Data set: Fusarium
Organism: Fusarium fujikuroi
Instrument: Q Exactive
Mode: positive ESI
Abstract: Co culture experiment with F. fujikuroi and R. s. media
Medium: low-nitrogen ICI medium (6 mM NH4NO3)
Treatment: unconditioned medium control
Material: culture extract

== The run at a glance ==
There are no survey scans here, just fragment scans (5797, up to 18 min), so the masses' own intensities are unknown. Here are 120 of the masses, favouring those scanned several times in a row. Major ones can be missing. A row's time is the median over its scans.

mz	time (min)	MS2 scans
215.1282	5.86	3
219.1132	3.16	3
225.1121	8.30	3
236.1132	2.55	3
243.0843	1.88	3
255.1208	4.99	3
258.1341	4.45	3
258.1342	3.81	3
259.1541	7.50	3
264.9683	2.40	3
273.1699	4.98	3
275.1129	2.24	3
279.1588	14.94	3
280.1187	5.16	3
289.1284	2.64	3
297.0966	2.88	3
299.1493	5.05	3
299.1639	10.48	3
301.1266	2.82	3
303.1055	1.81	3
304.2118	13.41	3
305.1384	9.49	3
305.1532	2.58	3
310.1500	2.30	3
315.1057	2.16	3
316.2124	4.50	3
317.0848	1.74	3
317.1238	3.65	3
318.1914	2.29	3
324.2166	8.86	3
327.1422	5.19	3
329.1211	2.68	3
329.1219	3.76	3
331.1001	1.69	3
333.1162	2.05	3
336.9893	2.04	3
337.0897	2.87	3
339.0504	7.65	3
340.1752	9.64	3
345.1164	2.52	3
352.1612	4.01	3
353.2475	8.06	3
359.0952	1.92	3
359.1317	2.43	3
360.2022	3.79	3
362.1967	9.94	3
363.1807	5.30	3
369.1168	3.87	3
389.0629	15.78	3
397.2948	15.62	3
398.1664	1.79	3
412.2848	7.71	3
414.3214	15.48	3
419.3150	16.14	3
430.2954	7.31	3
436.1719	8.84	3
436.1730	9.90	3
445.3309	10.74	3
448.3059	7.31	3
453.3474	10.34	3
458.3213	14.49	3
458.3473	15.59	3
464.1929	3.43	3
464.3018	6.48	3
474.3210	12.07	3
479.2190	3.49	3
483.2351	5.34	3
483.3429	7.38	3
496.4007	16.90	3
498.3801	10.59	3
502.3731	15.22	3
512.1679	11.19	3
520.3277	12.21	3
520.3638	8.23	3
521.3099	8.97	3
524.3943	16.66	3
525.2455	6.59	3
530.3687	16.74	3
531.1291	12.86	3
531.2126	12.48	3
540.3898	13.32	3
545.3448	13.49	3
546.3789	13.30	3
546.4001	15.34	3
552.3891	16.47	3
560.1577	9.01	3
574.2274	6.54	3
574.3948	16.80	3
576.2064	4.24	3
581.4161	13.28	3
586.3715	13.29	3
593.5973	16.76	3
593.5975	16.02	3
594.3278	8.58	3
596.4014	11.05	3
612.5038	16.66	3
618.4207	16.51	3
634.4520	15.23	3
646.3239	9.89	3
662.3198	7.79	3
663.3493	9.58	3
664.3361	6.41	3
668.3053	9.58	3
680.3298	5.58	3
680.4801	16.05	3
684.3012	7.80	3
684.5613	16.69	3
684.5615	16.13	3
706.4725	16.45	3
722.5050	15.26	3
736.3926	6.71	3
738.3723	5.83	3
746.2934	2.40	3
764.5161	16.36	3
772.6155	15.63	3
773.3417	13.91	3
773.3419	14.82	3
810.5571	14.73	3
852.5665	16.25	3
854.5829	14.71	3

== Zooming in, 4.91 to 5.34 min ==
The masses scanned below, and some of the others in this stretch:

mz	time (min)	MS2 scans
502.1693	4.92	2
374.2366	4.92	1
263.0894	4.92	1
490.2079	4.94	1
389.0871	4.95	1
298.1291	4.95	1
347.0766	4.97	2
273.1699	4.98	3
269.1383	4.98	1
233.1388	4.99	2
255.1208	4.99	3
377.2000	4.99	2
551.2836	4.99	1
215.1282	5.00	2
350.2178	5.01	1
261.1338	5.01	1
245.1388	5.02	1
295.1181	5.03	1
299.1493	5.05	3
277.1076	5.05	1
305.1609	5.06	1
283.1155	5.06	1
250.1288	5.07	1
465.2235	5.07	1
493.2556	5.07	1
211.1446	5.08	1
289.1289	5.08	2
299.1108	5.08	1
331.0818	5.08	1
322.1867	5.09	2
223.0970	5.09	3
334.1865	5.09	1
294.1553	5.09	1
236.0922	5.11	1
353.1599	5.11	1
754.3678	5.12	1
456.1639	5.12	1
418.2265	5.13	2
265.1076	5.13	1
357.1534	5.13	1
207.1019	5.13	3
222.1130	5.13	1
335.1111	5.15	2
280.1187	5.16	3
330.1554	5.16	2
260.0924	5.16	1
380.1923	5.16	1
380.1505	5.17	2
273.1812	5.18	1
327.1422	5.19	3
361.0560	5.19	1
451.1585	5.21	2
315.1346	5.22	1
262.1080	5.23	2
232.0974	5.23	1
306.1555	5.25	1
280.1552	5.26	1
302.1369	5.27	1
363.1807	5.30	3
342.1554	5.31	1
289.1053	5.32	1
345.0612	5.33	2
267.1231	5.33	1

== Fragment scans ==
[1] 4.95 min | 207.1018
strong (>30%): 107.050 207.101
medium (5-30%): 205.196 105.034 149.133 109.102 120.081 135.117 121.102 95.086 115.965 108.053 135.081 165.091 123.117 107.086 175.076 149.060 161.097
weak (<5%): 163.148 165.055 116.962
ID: Candidate ion formulas, none certain: C12H15O3+, score 0.88. Assuming C12H15O3+: peaks explained: 175.076 C11H11O2+, 165.091 C10H13O2+, 165.055 C9H9O3+, 161.097 C11H13O+, 149.060 C9H9O2+, 135.117 C10H15+, 135.081 C9H11O+, 123.117 C9H15+, 121.102 C9H13+, 109.102 C8H13+, 107.086 C8H11+, 107.050 C7H7O+, 105.034 C7H5O+, 95.086 C7H11+. Precursor loses C3H2O3 to 121.102.

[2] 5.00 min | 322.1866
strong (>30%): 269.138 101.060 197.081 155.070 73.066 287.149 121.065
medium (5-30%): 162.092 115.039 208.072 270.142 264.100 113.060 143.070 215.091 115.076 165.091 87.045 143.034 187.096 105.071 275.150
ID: Ion formula C14H28NO7+; adduct and structure open. A better scan would help confirm this.
Peaks:
- m/z 287.149 C14H23O6+ loss of H2O + NH3
- m/z 275.150 C13H23O6+ loss of CH5NO
- m/z 269.138 C14H21O5+ loss of 2 H2O + NH3
- m/z 187.096 C9H15O4+
- m/z 165.091 C10H13O2+
- m/z 162.092 C10H12NO+
- m/z 155.070 C8H11O3+
- m/z 143.070 C7H11O3+
- m/z 143.034 C6H7O4+
- m/z 121.065 C8H9O+
- m/z 115.076 C6H11O2+
- m/z 115.039 C5H7O3+
- m/z 113.060 C6H9O2+
- m/z 105.071 C8H9+
- m/z 101.060 C5H9O2+
- m/z 87.045 C4H7O2+
- m/z 73.066 C4H9O+

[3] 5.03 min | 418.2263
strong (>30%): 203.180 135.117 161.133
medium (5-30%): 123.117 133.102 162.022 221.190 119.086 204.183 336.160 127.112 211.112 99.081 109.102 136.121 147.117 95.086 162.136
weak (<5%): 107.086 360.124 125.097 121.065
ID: Small ions: 161.133 C12H17+, 147.117 C11H15+, 135.117 C10H15+, 133.102 C10H13+, 123.117 C9H15+, 119.086 C9H11+, 109.102 C8H13+, 99.081 C6H11O+, 95.086 C7H11+.

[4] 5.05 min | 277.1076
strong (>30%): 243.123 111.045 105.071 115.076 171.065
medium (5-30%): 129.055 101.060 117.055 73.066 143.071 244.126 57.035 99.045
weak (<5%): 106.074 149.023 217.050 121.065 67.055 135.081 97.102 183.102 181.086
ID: Tentative composition C15H17O5+.
Peaks:
- m/z 171.065 C8H11O4+
- m/z 143.071 C7H11O3+
- m/z 129.055 C6H9O3+
- m/z 117.055 C5H9O3+
- m/z 115.076 C6H11O2+
- m/z 111.045 C6H7O2+
- m/z 105.071 C8H9+
- m/z 101.060 C5H9O2+
- m/z 99.045 C5H7O2+
- m/z 73.066 C4H9O+
- m/z 57.035 C3H5O+

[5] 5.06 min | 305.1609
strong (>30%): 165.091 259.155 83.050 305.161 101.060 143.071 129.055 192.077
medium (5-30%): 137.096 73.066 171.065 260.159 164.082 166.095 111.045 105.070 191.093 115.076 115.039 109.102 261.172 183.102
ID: Candidate ion formulas, none certain: C15H21N4O3+, score 0.71; C14H25O7+, score 0.26. If right, neutral C15H20N4O3, [M+H]+. Assuming C15H21N4O3+: peaks explained: 261.172 C14H21N4O+, 259.155 C14H19N4O+, 192.077 C9H10N3O2+, 191.093 C9H11N4O+, 183.102 C10H15O3+, 165.091 C10H13O2+, 164.082 C8H10N3O+, 143.071 C7H11O3+, 137.096 C9H13O+, 129.055 C6H9O3+, 115.076 C6H11O2+, 115.039 C5H7O3+, 111.045 C6H7O2+, 109.102 C8H13+, 105.070 C8H9+, 101.060 C5H9O2+, 83.050 C5H7O+, 73.066 C4H9O+. Precursor loses CH2O2 to 259.155.

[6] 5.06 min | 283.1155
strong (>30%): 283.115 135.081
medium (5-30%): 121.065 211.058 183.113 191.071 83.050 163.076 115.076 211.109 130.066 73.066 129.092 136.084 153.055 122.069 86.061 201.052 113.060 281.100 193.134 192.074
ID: Small ions: 130.066 C9H8N+, 129.092 C7H13O2+, 121.065 C8H9O+, 86.061 C4H8NO+, 83.050 C5H7O+, 73.066 C4H9O+. Possible markers: 130.066 (indole methylene).

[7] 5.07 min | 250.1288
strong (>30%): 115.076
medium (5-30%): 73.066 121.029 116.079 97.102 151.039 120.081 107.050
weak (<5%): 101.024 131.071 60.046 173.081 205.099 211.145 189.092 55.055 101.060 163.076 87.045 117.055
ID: C10H20NO6+; most likely C10H16O6 as [M+NH4]+. No structure assigned.
Peaks:
- m/z 151.039 C8H7O3+
- m/z 131.071 C6H11O3+
- m/z 121.029 C7H5O2+
- m/z 115.076 C6H11O2+
- m/z 107.050 C7H7O+
- m/z 101.024 C4H5O3+
- m/z 97.102 C7H13+
- m/z 73.066 C4H9O+

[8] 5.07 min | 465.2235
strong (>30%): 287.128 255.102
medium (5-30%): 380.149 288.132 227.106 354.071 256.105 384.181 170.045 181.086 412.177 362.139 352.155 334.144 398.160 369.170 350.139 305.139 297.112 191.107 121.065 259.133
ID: Tentative composition C23H33N2O8+.
Peaks:
- m/z 412.177 C23H26NO6+ loss of 2 H2O + NH3
- m/z 398.160 C22H24NO6+
- m/z 384.181 C22H26NO5+
- m/z 380.149 C22H22NO5+
- m/z 369.170 C22H25O5+
- m/z 362.139 C22H20NO4+
- m/z 352.155 C21H22NO4+
- m/z 350.139 C21H20NO4+
- m/z 334.144 C21H20NO3+
- m/z 305.139 C17H21O5+
- m/z 287.128 C17H19O4+
- m/z 259.133 C16H19O3+
- m/z 255.102 C16H15O3+
- m/z 227.106 C15H15O2+
- m/z 191.107 C12H15O2+
- m/z 181.086 C10H13O3+
- m/z 170.045 C7H8NO4+
- m/z 121.065 C8H9O+

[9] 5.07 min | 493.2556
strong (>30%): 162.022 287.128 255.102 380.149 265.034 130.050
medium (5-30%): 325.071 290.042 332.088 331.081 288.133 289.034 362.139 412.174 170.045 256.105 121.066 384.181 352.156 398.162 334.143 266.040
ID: Small ions: 130.050 C5H8NO3+, 121.066 C8H9O+.

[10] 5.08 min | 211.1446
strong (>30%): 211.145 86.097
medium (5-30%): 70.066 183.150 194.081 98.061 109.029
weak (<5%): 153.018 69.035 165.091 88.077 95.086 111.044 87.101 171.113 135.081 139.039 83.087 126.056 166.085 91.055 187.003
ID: Likely Cyclo(proline-leucine), CC(C)CC1NC(=O)C2CCCN2C1=O or a close isomer (C11H18N2O2, [M+H]+).
Peaks:
- m/z 211.145 C11H19N2O2+ precursor
- m/z 183.150 C10H19N2O+ loss of CO
- m/z 171.113 C8H15N2O2+ loss of C3H4
- m/z 165.091 C10H13O2+ loss of CH6N2
- m/z 135.081 C9H11O+ loss of C2H8N2O
- m/z 126.056 C6H8NO2+ loss of C5H11N
- m/z 111.044 C6H7O2+
- m/z 109.029 C6H5O2+
- m/z 98.061 C5H8NO+
- m/z 95.086 C7H11+
- m/z 91.055 C7H7+
- m/z 88.077 C4H10NO+
- m/z 86.097 C5H12N+
- m/z 83.087 C6H11+
- m/z 70.066 C4H8N+
- m/z 69.035 C4H5O+
Ranked candidates for C11H18N2O2 [M+H]+:
- 44% Cyclo(proline-leucine), CC(C)CC1NC(=O)C2CCCN2C1=O
- 56% not listed

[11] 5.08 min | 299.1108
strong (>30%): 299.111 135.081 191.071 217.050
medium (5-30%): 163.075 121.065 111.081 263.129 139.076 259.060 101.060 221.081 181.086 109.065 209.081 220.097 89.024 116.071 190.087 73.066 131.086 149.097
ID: Tentative composition C12H20NaO7+. Another ion of the same compound would help confirm this.
Peaks:
- m/z 299.111 C12H20NaO7+ precursor
- m/z 221.081 C12H13O4+
- m/z 209.081 C11H13O4+
- m/z 191.071 C11H11O3+
- m/z 181.086 C10H13O3+
- m/z 163.075 C10H11O2+
- m/z 149.097 C10H13O+
- m/z 139.076 C8H11O2+
- m/z 135.081 C9H11O+
- m/z 131.086 C10H11+
- m/z 121.065 C8H9O+
- m/z 111.081 C7H11O+
- m/z 109.065 C7H9O+
- m/z 101.060 C5H9O2+
- m/z 89.024 C3H5O3+
- m/z 73.066 C4H9O+

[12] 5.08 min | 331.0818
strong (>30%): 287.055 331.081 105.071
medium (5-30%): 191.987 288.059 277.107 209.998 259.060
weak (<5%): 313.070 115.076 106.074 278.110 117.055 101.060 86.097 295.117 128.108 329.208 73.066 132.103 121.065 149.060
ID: Small ions: 105.071 C8H9+.

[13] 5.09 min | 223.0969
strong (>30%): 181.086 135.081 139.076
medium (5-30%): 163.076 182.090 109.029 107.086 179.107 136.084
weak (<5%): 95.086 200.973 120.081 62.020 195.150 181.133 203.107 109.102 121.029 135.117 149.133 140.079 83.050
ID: C12H15O4+; most likely C12H14O4 as [M+H]+. No structure assigned.
Peaks:
- m/z 181.086 C10H13O3+ loss of C2H2O
- m/z 179.107 C11H15O2+ loss of CO2
- m/z 163.076 C10H11O2+ loss of C2H4O2
- m/z 139.076 C8H11O2+ loss of C4H4O2
- m/z 135.117 C10H15+ loss of C2O4
- m/z 135.081 C9H11O+ loss of C3H4O3
- m/z 121.029 C7H5O2+
- m/z 109.102 C8H13+
- m/z 109.029 C6H5O2+
- m/z 107.086 C8H11+
- m/z 95.086 C7H11+

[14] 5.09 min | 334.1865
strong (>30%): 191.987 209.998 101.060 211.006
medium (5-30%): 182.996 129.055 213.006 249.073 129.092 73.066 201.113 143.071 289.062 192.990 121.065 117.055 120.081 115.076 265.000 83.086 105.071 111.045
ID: Small ions: 121.065 C8H9O+, 120.081 C8H10N+, 117.055 C5H9O3+, 111.045 C6H7O2+, 105.071 C8H9+, 101.060 C5H9O2+, 83.086 C6H11+, 73.066 C4H9O+.

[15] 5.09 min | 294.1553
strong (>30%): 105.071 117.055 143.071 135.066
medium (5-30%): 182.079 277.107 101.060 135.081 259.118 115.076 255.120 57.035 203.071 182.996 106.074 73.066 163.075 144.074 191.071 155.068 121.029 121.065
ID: Tentative composition C12H24NO7+. Another ion of the same compound would help confirm this.
Peaks:
- m/z 259.118 C12H19O6+ loss of H2O + NH3
- m/z 191.071 C11H11O3+
- m/z 163.075 C10H11O2+
- m/z 143.071 C7H11O3+
- m/z 135.081 C9H11O+
- m/z 135.066 C5H11O4+
- m/z 121.065 C8H9O+
- m/z 121.029 C7H5O2+
- m/z 117.055 C5H9O3+
- m/z 115.076 C6H11O2+
- m/z 105.071 C8H9+
- m/z 101.060 C5H9O2+
- m/z 73.066 C4H9O+
- m/z 57.035 C3H5O+

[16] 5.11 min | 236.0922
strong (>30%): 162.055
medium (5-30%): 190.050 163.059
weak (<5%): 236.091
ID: C12H14NO4+; most likely C12H13NO4 as [M+H]+. No structure assigned.
Peaks:
- m/z 236.091 C12H14NO4+ precursor
- m/z 190.050 C10H8NO3+ loss of C2H6O
- m/z 162.055 C9H8NO2+ loss of C3H6O2
Ranked candidates for C12H13NO4 [M+H]+:
- 11% CCOC(=O)CC1C(=O)Nc2ccc(O)cc21 (in silico)
- 89% not listed

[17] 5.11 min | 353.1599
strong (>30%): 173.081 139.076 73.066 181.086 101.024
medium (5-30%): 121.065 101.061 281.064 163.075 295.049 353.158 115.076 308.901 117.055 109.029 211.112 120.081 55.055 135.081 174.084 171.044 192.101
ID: Tentative composition C18H25O7+. A better scan would help confirm this.
Peaks:
- m/z 353.158 C18H25O7+ precursor
- m/z 211.112 C15H15O+
- m/z 181.086 C10H13O3+
- m/z 173.081 C8H13O4+
- m/z 171.044 C11H7O2+
- m/z 163.075 C10H11O2+
- m/z 139.076 C8H11O2+
- m/z 135.081 C9H11O+
- m/z 121.065 C8H9O+
- m/z 117.055 C5H9O3+
- m/z 115.076 C6H11O2+
- m/z 109.029 C6H5O2+
- m/z 101.061 C5H9O2+
- m/z 101.024 C4H5O3+
- m/z 73.066 C4H9O+
- m/z 55.055 C4H7+

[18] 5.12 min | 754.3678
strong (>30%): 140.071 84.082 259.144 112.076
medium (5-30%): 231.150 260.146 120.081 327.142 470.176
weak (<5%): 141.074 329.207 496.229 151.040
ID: Small ions: 120.081 C8H10N+, 84.082 C5H10N+. Possible markers: 84.082 (lysine or pipecolate immonium).

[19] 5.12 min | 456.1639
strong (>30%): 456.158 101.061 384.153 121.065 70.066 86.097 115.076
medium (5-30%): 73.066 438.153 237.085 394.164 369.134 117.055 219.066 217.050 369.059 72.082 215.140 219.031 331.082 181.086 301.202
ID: Candidate ion formulas, none certain: C17H31NO11P+, score 0.46. Small ions: 117.055 C5H9O3+, 115.076 C6H11O2+, 101.061 C5H9O2+, 86.097 C5H12N+, 72.082 C4H10N+, 70.066 C4H8N+. Possible markers: 86.097 (leucine or isoleucine immonium), 70.066 (proline immonium).

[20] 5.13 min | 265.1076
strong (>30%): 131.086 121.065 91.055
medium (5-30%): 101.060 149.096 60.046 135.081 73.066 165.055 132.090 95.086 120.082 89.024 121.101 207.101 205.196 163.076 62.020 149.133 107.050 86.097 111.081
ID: Tentative composition C14H17O5+.
Peaks:
- m/z 207.101 C12H15O3+ loss of C2H2O2
- m/z 165.055 C9H9O3+
- m/z 163.076 C10H11O2+
- m/z 149.133 C11H17+
- m/z 149.096 C10H13O+
- m/z 135.081 C9H11O+
- m/z 131.086 C10H11+
- m/z 121.101 C9H13+
- m/z 121.065 C8H9O+
- m/z 111.081 C7H11O+
- m/z 107.050 C7H7O+
- m/z 101.060 C5H9O2+
- m/z 95.086 C7H11+
- m/z 91.055 C7H7+
- m/z 89.024 C3H5O3+
- m/z 73.066 C4H9O+

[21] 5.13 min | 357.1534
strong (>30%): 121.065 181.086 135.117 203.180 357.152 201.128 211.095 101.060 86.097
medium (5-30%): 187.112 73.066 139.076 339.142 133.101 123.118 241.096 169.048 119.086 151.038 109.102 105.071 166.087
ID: Candidate ion formulas, none certain: C11H26N4O7P+, score 0.22. Small ions: 135.117 C10H15+, 133.101 C10H13+, 123.118 C9H15+, 119.086 C9H11+, 109.102 C8H13+, 105.071 C8H9+, 101.060 C5H9O2+, 86.097 C5H12N+, 73.066 C4H9O+. Possible markers: 86.097 (leucine or isoleucine immonium).

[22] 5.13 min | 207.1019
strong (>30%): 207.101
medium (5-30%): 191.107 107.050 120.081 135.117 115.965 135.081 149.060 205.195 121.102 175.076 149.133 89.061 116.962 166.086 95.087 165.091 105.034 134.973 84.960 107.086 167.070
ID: Precursor loses CH4O to 175.076, C2H2O to 165.091, C3H2O3 to 121.102. Small ions: 135.117 C10H15+, 121.102 C9H13+, 107.086 C8H11+, 107.050 C7H7O+, 95.087 C7H11+, 89.061 C4H9O2+. Possible markers: 89.061 (polyethylene glycol unit).

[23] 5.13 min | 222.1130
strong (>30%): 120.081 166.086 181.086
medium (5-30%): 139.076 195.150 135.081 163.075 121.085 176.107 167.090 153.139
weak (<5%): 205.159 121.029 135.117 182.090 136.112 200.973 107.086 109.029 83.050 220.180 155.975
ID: Ion formula C12H16NO3+; adduct and structure open.
Peaks:
- m/z 181.086 C10H13O3+ loss of C2H3N
- m/z 176.107 C11H14NO+ loss of CH2O2
- m/z 166.086 C9H12NO2+ loss of C3H4O
- m/z 163.075 C10H11O2+ loss of C2H5NO
- m/z 139.076 C8H11O2+ loss of C4H5NO
- m/z 135.081 C9H11O+ loss of C3H5NO2
- m/z 121.029 C7H5O2+
- m/z 120.081 C8H10N+

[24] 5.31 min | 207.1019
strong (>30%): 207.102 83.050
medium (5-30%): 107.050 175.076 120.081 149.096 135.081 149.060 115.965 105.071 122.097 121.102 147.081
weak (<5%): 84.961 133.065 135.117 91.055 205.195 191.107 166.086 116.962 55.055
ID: Candidate ion formulas, none certain: C12H15O3+, score 0.65. Assuming C12H15O3+: assigned product ions: 175.076 C11H11O2+, 149.096 C10H13O+, 149.060 C9H9O2+, 147.081 C10H11O+, 135.117 C10H15+, 135.081 C9H11O+, 133.065 C9H9O+, 121.102 C9H13+, 107.050 C7H7O+, 105.071 C8H9+, 91.055 C7H7+, 83.050 C5H7O+, 55.055 C4H7+. Precursor loses CH4O to 175.076, C2H4O2 to 147.081, C3H2O3 to 121.102.

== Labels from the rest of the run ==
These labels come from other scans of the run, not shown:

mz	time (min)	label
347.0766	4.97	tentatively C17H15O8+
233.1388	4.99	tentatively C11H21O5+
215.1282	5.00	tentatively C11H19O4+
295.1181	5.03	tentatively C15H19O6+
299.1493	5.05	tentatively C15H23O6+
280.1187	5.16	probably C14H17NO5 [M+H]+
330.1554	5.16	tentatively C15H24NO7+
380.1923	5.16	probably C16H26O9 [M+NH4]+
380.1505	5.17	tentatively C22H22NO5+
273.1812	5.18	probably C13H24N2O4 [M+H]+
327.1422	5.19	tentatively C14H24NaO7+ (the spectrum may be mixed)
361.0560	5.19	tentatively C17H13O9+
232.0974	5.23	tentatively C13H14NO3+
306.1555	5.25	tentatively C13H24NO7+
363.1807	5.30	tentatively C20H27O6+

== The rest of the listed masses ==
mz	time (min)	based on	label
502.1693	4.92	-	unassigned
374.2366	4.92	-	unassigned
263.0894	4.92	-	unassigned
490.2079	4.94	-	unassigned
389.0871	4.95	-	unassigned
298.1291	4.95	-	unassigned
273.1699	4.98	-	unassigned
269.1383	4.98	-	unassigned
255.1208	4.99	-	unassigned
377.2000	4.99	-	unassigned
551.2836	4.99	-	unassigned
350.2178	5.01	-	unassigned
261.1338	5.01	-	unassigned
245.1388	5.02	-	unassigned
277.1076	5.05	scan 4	tentatively C15H17O5+
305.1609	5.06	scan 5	unassigned
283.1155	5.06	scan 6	unassigned
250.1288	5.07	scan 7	probably C10H16O6 [M+NH4]+
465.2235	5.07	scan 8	tentatively C23H33N2O8+
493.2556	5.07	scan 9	unassigned
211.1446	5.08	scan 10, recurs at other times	likely Cyclo(proline-leucine) or an isomer, C11H18N2O2 [M+H]+ (perhaps background, or a peak's tail)
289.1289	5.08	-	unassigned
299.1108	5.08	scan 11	tentatively C12H20NaO7+
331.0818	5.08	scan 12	unassigned
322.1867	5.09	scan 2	probably C14H28NO7+
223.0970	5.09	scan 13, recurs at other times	probably C12H14O4 [M+H]+ (perhaps background, or a peak's tail)
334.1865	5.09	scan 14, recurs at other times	unassigned (perhaps background, or a peak's tail)
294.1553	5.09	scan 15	tentatively C12H24NO7+
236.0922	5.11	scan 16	probably C12H13NO4 [M+H]+
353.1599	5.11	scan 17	tentatively C18H25O7+
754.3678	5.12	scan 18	unassigned
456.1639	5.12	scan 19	unassigned
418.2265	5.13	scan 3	unassigned
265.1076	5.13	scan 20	tentatively C14H17O5+
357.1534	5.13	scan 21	unassigned
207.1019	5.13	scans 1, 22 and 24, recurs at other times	unassigned (perhaps background, or a peak's tail)
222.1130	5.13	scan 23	C12H16NO3+
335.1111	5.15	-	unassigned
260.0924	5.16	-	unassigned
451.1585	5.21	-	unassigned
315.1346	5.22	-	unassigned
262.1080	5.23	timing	probably [M+H-H2O]+ of the molecule that gives 280.1187 (C14H17NO5)
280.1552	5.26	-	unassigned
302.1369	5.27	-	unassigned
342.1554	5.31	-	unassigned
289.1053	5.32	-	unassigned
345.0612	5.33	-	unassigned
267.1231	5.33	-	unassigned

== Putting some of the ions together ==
- At 5.16 min, 2 masses probably come from one molecule, C14H17NO5: 280.1187 [M+H]+ and 262.1080 [M+H-H2O]+.